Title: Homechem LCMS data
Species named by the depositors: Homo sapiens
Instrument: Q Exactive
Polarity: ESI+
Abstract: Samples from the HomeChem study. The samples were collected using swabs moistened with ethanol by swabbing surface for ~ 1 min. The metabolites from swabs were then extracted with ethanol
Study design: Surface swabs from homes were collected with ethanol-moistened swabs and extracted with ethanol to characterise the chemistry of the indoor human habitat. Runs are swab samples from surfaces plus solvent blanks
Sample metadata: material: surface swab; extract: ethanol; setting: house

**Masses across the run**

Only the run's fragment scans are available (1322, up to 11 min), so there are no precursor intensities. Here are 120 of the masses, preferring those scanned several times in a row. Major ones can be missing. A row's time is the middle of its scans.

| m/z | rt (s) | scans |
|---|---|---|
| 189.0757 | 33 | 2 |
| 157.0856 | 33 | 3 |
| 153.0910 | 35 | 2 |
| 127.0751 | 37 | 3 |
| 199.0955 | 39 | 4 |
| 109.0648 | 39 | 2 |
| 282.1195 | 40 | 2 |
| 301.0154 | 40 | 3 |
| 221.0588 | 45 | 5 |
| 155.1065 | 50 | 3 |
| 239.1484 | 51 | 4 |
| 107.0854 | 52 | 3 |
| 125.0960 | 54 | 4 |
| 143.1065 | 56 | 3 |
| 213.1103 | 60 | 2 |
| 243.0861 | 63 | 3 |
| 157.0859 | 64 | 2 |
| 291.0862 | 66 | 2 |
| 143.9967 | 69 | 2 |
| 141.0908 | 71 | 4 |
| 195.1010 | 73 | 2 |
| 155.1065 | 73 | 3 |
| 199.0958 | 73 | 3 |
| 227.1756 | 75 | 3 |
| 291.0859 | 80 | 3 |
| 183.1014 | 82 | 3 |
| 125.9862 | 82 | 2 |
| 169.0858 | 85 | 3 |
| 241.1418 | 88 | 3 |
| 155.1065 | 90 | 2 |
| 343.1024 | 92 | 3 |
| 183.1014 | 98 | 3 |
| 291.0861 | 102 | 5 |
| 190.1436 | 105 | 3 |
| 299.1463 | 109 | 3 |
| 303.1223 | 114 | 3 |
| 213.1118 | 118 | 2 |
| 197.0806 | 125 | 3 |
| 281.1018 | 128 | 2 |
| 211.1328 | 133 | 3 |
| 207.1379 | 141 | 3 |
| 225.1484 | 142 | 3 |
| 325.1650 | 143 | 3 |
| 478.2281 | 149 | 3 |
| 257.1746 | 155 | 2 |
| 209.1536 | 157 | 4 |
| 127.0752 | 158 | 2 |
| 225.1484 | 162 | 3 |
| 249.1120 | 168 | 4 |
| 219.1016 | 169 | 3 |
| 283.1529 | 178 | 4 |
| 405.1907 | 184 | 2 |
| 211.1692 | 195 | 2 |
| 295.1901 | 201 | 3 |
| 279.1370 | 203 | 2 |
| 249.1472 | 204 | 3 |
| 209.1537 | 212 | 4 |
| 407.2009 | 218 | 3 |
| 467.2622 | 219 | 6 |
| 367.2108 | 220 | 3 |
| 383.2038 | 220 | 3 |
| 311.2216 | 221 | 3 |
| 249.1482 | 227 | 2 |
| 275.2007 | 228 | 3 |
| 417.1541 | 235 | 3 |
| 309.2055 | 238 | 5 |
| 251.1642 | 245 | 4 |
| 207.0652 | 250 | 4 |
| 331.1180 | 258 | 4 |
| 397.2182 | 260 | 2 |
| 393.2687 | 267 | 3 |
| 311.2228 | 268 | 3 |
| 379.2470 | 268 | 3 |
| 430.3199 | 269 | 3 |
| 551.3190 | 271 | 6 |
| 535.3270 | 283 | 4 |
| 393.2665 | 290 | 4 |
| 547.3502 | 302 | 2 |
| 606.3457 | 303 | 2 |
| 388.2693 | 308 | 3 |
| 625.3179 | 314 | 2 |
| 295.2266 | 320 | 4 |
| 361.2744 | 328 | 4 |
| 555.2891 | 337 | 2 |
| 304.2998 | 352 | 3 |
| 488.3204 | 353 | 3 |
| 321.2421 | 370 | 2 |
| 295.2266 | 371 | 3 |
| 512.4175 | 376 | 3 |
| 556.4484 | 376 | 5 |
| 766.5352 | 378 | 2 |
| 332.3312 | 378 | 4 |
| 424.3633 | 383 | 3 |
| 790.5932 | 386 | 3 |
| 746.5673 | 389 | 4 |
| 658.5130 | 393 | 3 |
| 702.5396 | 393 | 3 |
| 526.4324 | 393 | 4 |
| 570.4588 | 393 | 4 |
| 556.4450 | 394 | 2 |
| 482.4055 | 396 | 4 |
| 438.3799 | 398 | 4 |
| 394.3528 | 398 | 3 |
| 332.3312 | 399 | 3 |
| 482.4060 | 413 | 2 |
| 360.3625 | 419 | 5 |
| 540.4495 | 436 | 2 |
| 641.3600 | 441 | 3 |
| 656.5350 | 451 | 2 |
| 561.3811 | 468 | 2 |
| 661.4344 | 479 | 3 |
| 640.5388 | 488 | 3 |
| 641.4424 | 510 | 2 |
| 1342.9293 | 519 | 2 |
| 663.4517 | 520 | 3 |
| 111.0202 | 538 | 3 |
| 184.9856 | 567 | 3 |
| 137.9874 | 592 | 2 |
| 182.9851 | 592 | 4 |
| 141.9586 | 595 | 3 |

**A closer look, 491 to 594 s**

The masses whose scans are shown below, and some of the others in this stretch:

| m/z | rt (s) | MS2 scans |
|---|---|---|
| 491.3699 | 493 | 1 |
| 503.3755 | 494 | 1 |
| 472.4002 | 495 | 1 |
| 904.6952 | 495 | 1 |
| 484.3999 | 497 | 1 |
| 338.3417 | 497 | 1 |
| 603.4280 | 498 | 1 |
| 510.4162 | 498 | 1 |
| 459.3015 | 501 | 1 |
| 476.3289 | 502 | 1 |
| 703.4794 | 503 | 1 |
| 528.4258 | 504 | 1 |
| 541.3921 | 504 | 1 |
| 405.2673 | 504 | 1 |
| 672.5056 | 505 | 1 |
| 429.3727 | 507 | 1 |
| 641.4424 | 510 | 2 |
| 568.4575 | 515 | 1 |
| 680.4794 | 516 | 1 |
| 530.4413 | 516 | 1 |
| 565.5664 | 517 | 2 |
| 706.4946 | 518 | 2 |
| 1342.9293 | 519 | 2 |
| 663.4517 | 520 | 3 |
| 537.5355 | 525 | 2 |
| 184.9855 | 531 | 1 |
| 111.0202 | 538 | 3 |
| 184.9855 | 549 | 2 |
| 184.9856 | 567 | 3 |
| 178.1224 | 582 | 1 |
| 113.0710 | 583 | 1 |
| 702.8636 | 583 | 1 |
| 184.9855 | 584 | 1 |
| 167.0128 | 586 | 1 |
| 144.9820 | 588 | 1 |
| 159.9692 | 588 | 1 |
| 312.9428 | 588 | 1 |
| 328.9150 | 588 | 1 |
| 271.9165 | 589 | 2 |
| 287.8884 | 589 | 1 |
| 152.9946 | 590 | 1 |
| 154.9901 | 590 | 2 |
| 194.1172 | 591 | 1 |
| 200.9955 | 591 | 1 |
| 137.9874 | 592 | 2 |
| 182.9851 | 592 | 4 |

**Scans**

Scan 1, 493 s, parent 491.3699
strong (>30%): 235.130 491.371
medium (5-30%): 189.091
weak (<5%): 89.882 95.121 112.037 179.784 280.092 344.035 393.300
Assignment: Ion C28H52NaO5+, likely [M+Na]+ of C28H52O5; structure open. A better scan would help confirm this.
Peaks:
491.371: C28H52NaO5+ precursor
393.300: C24H41O4+
235.130: C12H20NaO3+
189.091: C12H13O2+

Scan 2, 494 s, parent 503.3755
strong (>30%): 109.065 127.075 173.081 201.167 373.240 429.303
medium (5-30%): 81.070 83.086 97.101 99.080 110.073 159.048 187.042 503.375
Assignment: Low-mass fragments fit 173.081 C8H13O4+, 127.075 C7H11O2+, 109.065 C7H9O+, 99.080 C6H11O+, 97.101 C7H13+, 83.086 C6H11+, 81.070 C6H9+. Ranked ion formulas (unconfirmed): C28H55O5S+ 0.28. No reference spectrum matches.

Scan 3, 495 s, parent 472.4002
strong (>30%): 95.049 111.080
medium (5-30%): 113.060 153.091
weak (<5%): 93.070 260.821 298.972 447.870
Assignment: Ranked ion formulas (unconfirmed): C27H54NO5+ 0.72. Under C27H54NO5+: fragments: 153.091 C9H13O2+, 113.060 C6H9O2+, 111.080 C7H11O+, 95.049 C6H7O+. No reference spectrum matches.

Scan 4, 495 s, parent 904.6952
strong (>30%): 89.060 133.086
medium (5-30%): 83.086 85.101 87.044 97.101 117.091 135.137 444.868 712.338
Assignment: Ion C46H98NO15+, likely [M+NH4]+ of C46H94O15; structure open. Class: Organooxygen compounds.
Possible structures for C46H94O15 [M+NH4]+ (probability):
0.48 CCCCCCCCCCCCCCCCCCOCCOCCOCCOCCOCCOCCOCCOCCOCCOCCOCCOCCOCCOCCO
0.52 other
Peaks:
133.086: C6H13O3+
117.091: C6H13O2+
97.101: C7H13+
89.060: C4H9O2+
87.044: C4H7O2+
85.101: C6H13+
83.086: C6H11+

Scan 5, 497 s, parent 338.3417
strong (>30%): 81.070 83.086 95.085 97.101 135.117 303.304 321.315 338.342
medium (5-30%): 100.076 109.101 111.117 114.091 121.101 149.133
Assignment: Ion C22H44NO+, likely [M+H]+ of C22H43NO; structure open. Class: Fatty Acyls.
Peaks:
338.342: C22H44NO+ precursor
321.315: C22H41O+ (loss of NH3)
303.304: C22H39+ (loss of H2O + NH3)
149.133: C11H17+
135.117: C10H15+
121.101: C9H13+
114.091: C6H12NO+
111.117: C8H15+
109.101: C8H13+
100.076: C5H10NO+
97.101: C7H13+
95.085: C7H11+
83.086: C6H11+
81.070: C6H9+

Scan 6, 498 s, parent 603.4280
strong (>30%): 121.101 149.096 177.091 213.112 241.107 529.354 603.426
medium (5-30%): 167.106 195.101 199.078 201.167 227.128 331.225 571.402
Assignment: Precursor loses CH4O to 571.402. Low-mass fragments fit 149.096 C10H13O+, 121.101 C9H13+. Formula: undetermined. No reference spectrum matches.

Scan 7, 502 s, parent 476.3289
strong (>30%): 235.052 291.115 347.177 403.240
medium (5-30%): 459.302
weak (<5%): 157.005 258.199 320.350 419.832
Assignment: Tentatively bis(2,4-ditert-butylphenyl) hydrogen phosphite, CC(C)(C)c1ccc(OP(O)Oc2ccc(C(C)(C)C)cc2C(C)(C)C)c(C(C)(C)C)c1 (C28H43O3P, [M+NH4]+). Class: Benzene and substituted derivatives.
Possible structures for C28H43O3P [M+NH4]+ (probability):
0.56 bis(2,4-ditert-butylphenyl) hydrogen phosphite, CC(C)(C)c1ccc(OP(O)Oc2ccc(C(C)(C)C)cc2C(C)(C)C)c(C(C)(C)C)c1
0.44 other
Peaks:
459.302: C28H44O3P+ (loss of NH3)
403.240: C24H36O3P+ (loss of C4H11N)
347.177: C20H28O3P+
291.115: C16H20O3P+
235.052: C12H12O3P+

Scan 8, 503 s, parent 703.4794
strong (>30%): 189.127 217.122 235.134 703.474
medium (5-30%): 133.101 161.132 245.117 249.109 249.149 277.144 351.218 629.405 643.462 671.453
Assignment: Precursor loses CH4O to 671.453. Low-mass fragments fit 161.132 C12H17+, 133.101 C10H13+. Formula: undetermined. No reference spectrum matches.

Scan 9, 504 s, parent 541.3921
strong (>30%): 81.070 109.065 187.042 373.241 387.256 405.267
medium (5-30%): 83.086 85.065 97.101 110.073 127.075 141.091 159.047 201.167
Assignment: Ranked ion formulas (unconfirmed): C31H57O5S+ 0.51. Under C31H57O5S+: assigned product ions: 405.267 C21H41O5S+, 387.256 C21H39O4S+, 373.241 C20H37O4S+, 201.167 C12H25S+, 187.042 C8H11O3S+, 159.047 C7H11O2S+, 141.091 C8H13O2+, 127.075 C7H11O2+, 109.065 C7H9O+, 97.101 C7H13+, 85.065 C5H9O+, 83.086 C6H11+, 81.070 C6H9+. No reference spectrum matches.

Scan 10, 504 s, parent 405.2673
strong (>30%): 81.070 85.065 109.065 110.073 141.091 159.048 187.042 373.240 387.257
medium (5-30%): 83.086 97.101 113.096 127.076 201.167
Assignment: Precursor loses H2O to 387.257. Low-mass fragments fit 141.091 C8H13O2+, 127.076 C7H11O2+, 113.096 C7H13O+, 109.065 C7H9O+, 97.101 C7H13+, 85.065 C5H9O+, 83.086 C6H11+, 81.070 C6H9+. Ranked ion formulas (unconfirmed): C21H41O5S+ 0.33. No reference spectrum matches.

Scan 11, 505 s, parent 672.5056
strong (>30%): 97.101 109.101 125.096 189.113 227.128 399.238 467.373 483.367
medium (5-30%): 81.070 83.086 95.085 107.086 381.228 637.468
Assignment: Tentative composition C37H70NO9+.
Peaks:
637.468: C37H65O8+ (loss of H2O + NH3)
483.367: C28H51O6+
467.373: C28H51O5+
399.238: C21H35O7+
227.128: C12H19O4+
189.113: C9H17O4+
125.096: C8H13O+
109.101: C8H13+
107.086: C8H11+
97.101: C7H13+
95.085: C7H11+
83.086: C6H11+
81.070: C6H9+

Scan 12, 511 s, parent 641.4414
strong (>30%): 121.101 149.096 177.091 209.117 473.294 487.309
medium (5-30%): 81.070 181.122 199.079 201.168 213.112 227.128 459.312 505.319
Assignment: Low-mass fragments fit 149.096 C10H13O+, 121.101 C9H13+, 81.070 C6H9+. Formula: undetermined. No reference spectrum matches.

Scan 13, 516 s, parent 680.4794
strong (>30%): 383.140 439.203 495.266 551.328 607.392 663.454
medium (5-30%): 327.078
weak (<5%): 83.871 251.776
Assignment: Likely Tris(2,4-di-tert-butylphenyl)phosphate, CC(C)(C)c1ccc(OP(=O)(Oc2ccc(C(C)(C)C)cc2C(C)(C)C)Oc2ccc(C(C)(C)C)cc2C(C)(C)C)c(C(C)(C)C)c1 (C42H63O4P, [M+NH4]+). Class: Organic phosphoric acids and derivatives.
Possible structures for C42H63O4P [M+NH4]+ (probability):
0.84 Tris(2,4-di-tert-butylphenyl)phosphate, CC(C)(C)c1ccc(OP(=O)(Oc2ccc(C(C)(C)C)cc2C(C)(C)C)Oc2ccc(C(C)(C)C)cc2C(C)(C)C)c(C(C)(C)C)c1
0.16 other
Peaks:
663.454: C42H64O4P+ (loss of NH3)
607.392: C38H56O4P+ (loss of C4H11N)
551.328: C34H48O4P+
495.266: C30H40O4P+
439.203: C26H32O4P+
383.140: C22H24O4P+
327.078: C18H16O4P+

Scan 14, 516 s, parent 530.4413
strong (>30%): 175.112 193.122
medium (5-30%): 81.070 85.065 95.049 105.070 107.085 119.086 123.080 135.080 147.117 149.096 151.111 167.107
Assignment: Ion C30H60NO6+, likely [M+NH4]+ of C30H56O6; structure open.
Peaks:
193.122: C12H17O2+
175.112: C12H15O+
167.107: C10H15O2+
151.111: C10H15O+
149.096: C10H13O+
147.117: C11H15+
135.080: C9H11O+
123.080: C8H11O+
119.086: C9H11+
107.085: C8H11+
105.070: C8H9+
95.049: C6H7O+
85.065: C5H9O+
81.070: C6H9+

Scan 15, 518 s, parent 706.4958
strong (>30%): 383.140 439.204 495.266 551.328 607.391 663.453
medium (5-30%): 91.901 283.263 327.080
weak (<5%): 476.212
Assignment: Ranked ion formulas (unconfirmed): C44H69NO4P+ 0.18. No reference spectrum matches.

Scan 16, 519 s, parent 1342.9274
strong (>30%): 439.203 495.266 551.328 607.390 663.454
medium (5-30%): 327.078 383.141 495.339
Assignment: Appears at about the same time as scan 13, and together they fit one molecule, C42H63O4P, as [M+NH4]+ there and [2M+NH4]+ here. Tentatively Tris(2,4-di-tert-butylphenyl)phosphate, CC(C)(C)c1ccc(OP(=O)(Oc2ccc(C(C)(C)C)cc2C(C)(C)C)Oc2ccc(C(C)(C)C)cc2C(C)(C)C)c(C(C)(C)C)c1 (C42H63O4P, [2M+NH4]+). Another ion of the same compound would help confirm this.
Peaks:
495.266: C30H40O4P+
439.203: C26H32O4P+
383.141: C22H24O4P+
327.078: C18H16O4P+

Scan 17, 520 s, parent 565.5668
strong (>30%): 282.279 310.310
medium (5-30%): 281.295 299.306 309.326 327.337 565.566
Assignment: Likely N-[2-(hexadecanoylamino)ethyl]octadecanamide, CCCCCCCCCCCCCCCCCC(=O)NCCNC(=O)CCCCCCCCCCCCCCC or a close isomer (C36H72N2O2, [M+H]+). Class: Fatty Acyls.
Peaks:
565.566: C36H73N2O2+ precursor
327.337: C20H43N2O+
310.310: C20H40NO+
309.326: C20H41N2+
299.306: C18H39N2O+
282.279: C18H36NO+
281.295: C18H37N2+

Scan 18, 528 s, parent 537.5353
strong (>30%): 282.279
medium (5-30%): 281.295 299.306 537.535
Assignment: Likely N-[2-(hexadecanoylamino)ethyl]hexadecanamide, CCCCCCCCCCCCCCCC(=O)NCCNC(=O)CCCCCCCCCCCCCCC or a close isomer (C34H68N2O2, [M+H]+). Class: Fatty Acyls.
Peaks:
537.535: C34H69N2O2+ precursor
299.306: C18H39N2O+
282.279: C18H36NO+
281.295: C18H37N2+

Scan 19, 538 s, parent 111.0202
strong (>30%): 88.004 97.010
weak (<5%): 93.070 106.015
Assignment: Tentative composition C2H8O3P+. A better scan would help confirm this. Some main peaks are unassigned, so the spectrum may be mixed.

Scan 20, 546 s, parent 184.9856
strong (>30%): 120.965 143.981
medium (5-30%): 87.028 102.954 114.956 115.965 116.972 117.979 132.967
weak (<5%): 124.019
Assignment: Reads as inorganic or metal-containing ion.

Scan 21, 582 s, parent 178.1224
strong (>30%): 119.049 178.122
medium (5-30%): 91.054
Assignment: Composition C11H16NO+; not identified further.
Possible structures for C11H16NO [M]+ (probability):
0.28 trimethyl(phenacyl)azanium, C[N+](C)(C)CC(=O)c1ccccc1
0.18 (2-formylphenyl)methyl-trimethylazanium, C[N+](C)(C)Cc1ccccc1C=O
0.13 [(E)-2-(4-hydroxyphenyl)ethenyl]-trimethylazanium, C[N+](C)(C)C=Cc1ccc(O)cc1
0.05 trimethyl-(4-methylbenzoyl)azanium, Cc1ccc(C(=O)[N+](C)(C)C)cc1
0.36 other
Peaks:
178.122: C11H16NO+ precursor
119.049: C8H7O+ (loss of C3H9N)
91.054: C7H7+ (loss of C4H9NO)

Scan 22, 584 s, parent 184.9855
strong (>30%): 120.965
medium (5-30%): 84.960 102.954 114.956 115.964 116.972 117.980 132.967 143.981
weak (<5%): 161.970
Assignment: Reads as inorganic or metal-containing ion. A better scan would help confirm this.

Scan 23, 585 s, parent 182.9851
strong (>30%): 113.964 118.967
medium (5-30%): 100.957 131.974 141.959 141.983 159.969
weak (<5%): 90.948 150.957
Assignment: Reads as inorganic or metal-containing ion.

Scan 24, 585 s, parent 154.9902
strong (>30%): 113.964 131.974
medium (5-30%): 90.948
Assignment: Reads as inorganic or metal-containing ion.

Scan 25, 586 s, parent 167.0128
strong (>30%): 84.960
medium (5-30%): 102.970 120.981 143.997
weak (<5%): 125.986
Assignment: Reads as inorganic or metal-containing ion.

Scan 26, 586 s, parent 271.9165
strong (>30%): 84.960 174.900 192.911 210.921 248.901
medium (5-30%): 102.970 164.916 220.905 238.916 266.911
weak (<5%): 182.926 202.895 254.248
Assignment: Reads as inorganic or metal-containing ion.

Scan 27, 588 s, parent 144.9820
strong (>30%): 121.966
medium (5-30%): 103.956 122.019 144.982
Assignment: Reads as inorganic or metal-containing ion.

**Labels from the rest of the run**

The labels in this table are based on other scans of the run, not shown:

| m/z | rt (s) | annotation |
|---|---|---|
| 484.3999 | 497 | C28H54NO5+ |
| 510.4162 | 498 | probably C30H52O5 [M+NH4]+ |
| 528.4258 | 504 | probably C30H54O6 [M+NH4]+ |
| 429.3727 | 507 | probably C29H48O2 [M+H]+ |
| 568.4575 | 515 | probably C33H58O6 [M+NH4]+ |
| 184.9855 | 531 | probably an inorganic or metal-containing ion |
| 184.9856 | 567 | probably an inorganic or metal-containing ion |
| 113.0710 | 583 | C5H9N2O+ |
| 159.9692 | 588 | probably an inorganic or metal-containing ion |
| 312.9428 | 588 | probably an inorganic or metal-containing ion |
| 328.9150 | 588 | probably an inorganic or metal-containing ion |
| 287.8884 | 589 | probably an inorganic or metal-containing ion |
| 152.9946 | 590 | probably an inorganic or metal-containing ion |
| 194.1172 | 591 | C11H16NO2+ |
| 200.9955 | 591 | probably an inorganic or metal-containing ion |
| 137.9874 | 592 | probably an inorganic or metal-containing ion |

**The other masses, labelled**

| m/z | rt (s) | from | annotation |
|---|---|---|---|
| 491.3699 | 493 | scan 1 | probably C28H52O5 [M+Na]+ |
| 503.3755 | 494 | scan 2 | unlabelled |
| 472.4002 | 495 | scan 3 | unlabelled |
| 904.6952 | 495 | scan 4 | probably C46H94O15 [M+NH4]+ |
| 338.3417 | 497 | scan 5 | probably C22H43NO [M+H]+ |
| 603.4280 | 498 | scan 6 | unlabelled |
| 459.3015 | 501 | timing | probably [M+H]+ of the molecule that gives 476.3289 (C28H43O3P), usually a lab contaminant |
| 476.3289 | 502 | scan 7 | tentatively bis(2,4-ditert-butylphenyl) hydrogen phosphite, C28H43O3P [M+NH4]+, usually a lab contaminant |
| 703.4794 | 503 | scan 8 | unlabelled |
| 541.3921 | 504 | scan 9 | unlabelled |
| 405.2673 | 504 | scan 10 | unlabelled |
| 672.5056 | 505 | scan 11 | tentatively C37H70NO9+ |
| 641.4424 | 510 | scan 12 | unlabelled |
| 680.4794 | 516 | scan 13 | likely Tris(2,4-di-tert-butylphenyl)phosphate, C42H63O4P [M+NH4]+, usually a lab contaminant |
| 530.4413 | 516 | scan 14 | probably C30H56O6 [M+NH4]+ |
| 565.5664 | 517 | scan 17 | likely N-[2-(hexadecanoylamino)ethyl]octadecanamide or an isomer, C36H72N2O2 [M+H]+, usually a lab contaminant |
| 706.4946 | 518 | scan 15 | unlabelled |
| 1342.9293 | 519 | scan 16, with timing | probably [2M+NH4]+ of the molecule that gives 680.4794 (likely Tris(2,4-di-tert-butylphenyl)phosphate), usually a lab contaminant |
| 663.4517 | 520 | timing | probably [M+H]+ of the molecule that gives 680.4794 (likely Tris(2,4-di-tert-butylphenyl)phosphate), usually a lab contaminant |
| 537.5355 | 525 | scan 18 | likely N-[2-(hexadecanoylamino)ethyl]hexadecanamide or an isomer, C34H68N2O2 [M+H]+, usually a lab contaminant |
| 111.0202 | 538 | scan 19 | tentatively C2H8O3P+ (the spectrum may be mixed) |
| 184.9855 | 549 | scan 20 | probably an inorganic or metal-containing ion |
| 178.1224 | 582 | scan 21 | C11H16NO+ |
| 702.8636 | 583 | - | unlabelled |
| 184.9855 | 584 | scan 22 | probably an inorganic or metal-containing ion |
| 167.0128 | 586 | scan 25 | probably an inorganic or metal-containing ion |
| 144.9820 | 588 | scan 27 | probably an inorganic or metal-containing ion |
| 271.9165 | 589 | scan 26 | probably an inorganic or metal-containing ion |
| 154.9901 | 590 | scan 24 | probably an inorganic or metal-containing ion |
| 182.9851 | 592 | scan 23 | probably an inorganic or metal-containing ion |

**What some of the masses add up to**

- At 502 s, 2 masses probably come from one molecule, tentatively bis(2,4-ditert-butylphenyl) hydrogen phosphite (C28H43O3P), usually a lab contaminant: 476.3289 [M+NH4]+ and 459.3015 [M+H]+.
- At 516 s, 3 masses probably come from one molecule, likely Tris(2,4-di-tert-butylphenyl)phosphate (C42H63O4P), usually a lab contaminant: 680.4794 [M+NH4]+, 663.4517 [M+H]+ and 1342.9293 [2M+NH4]+.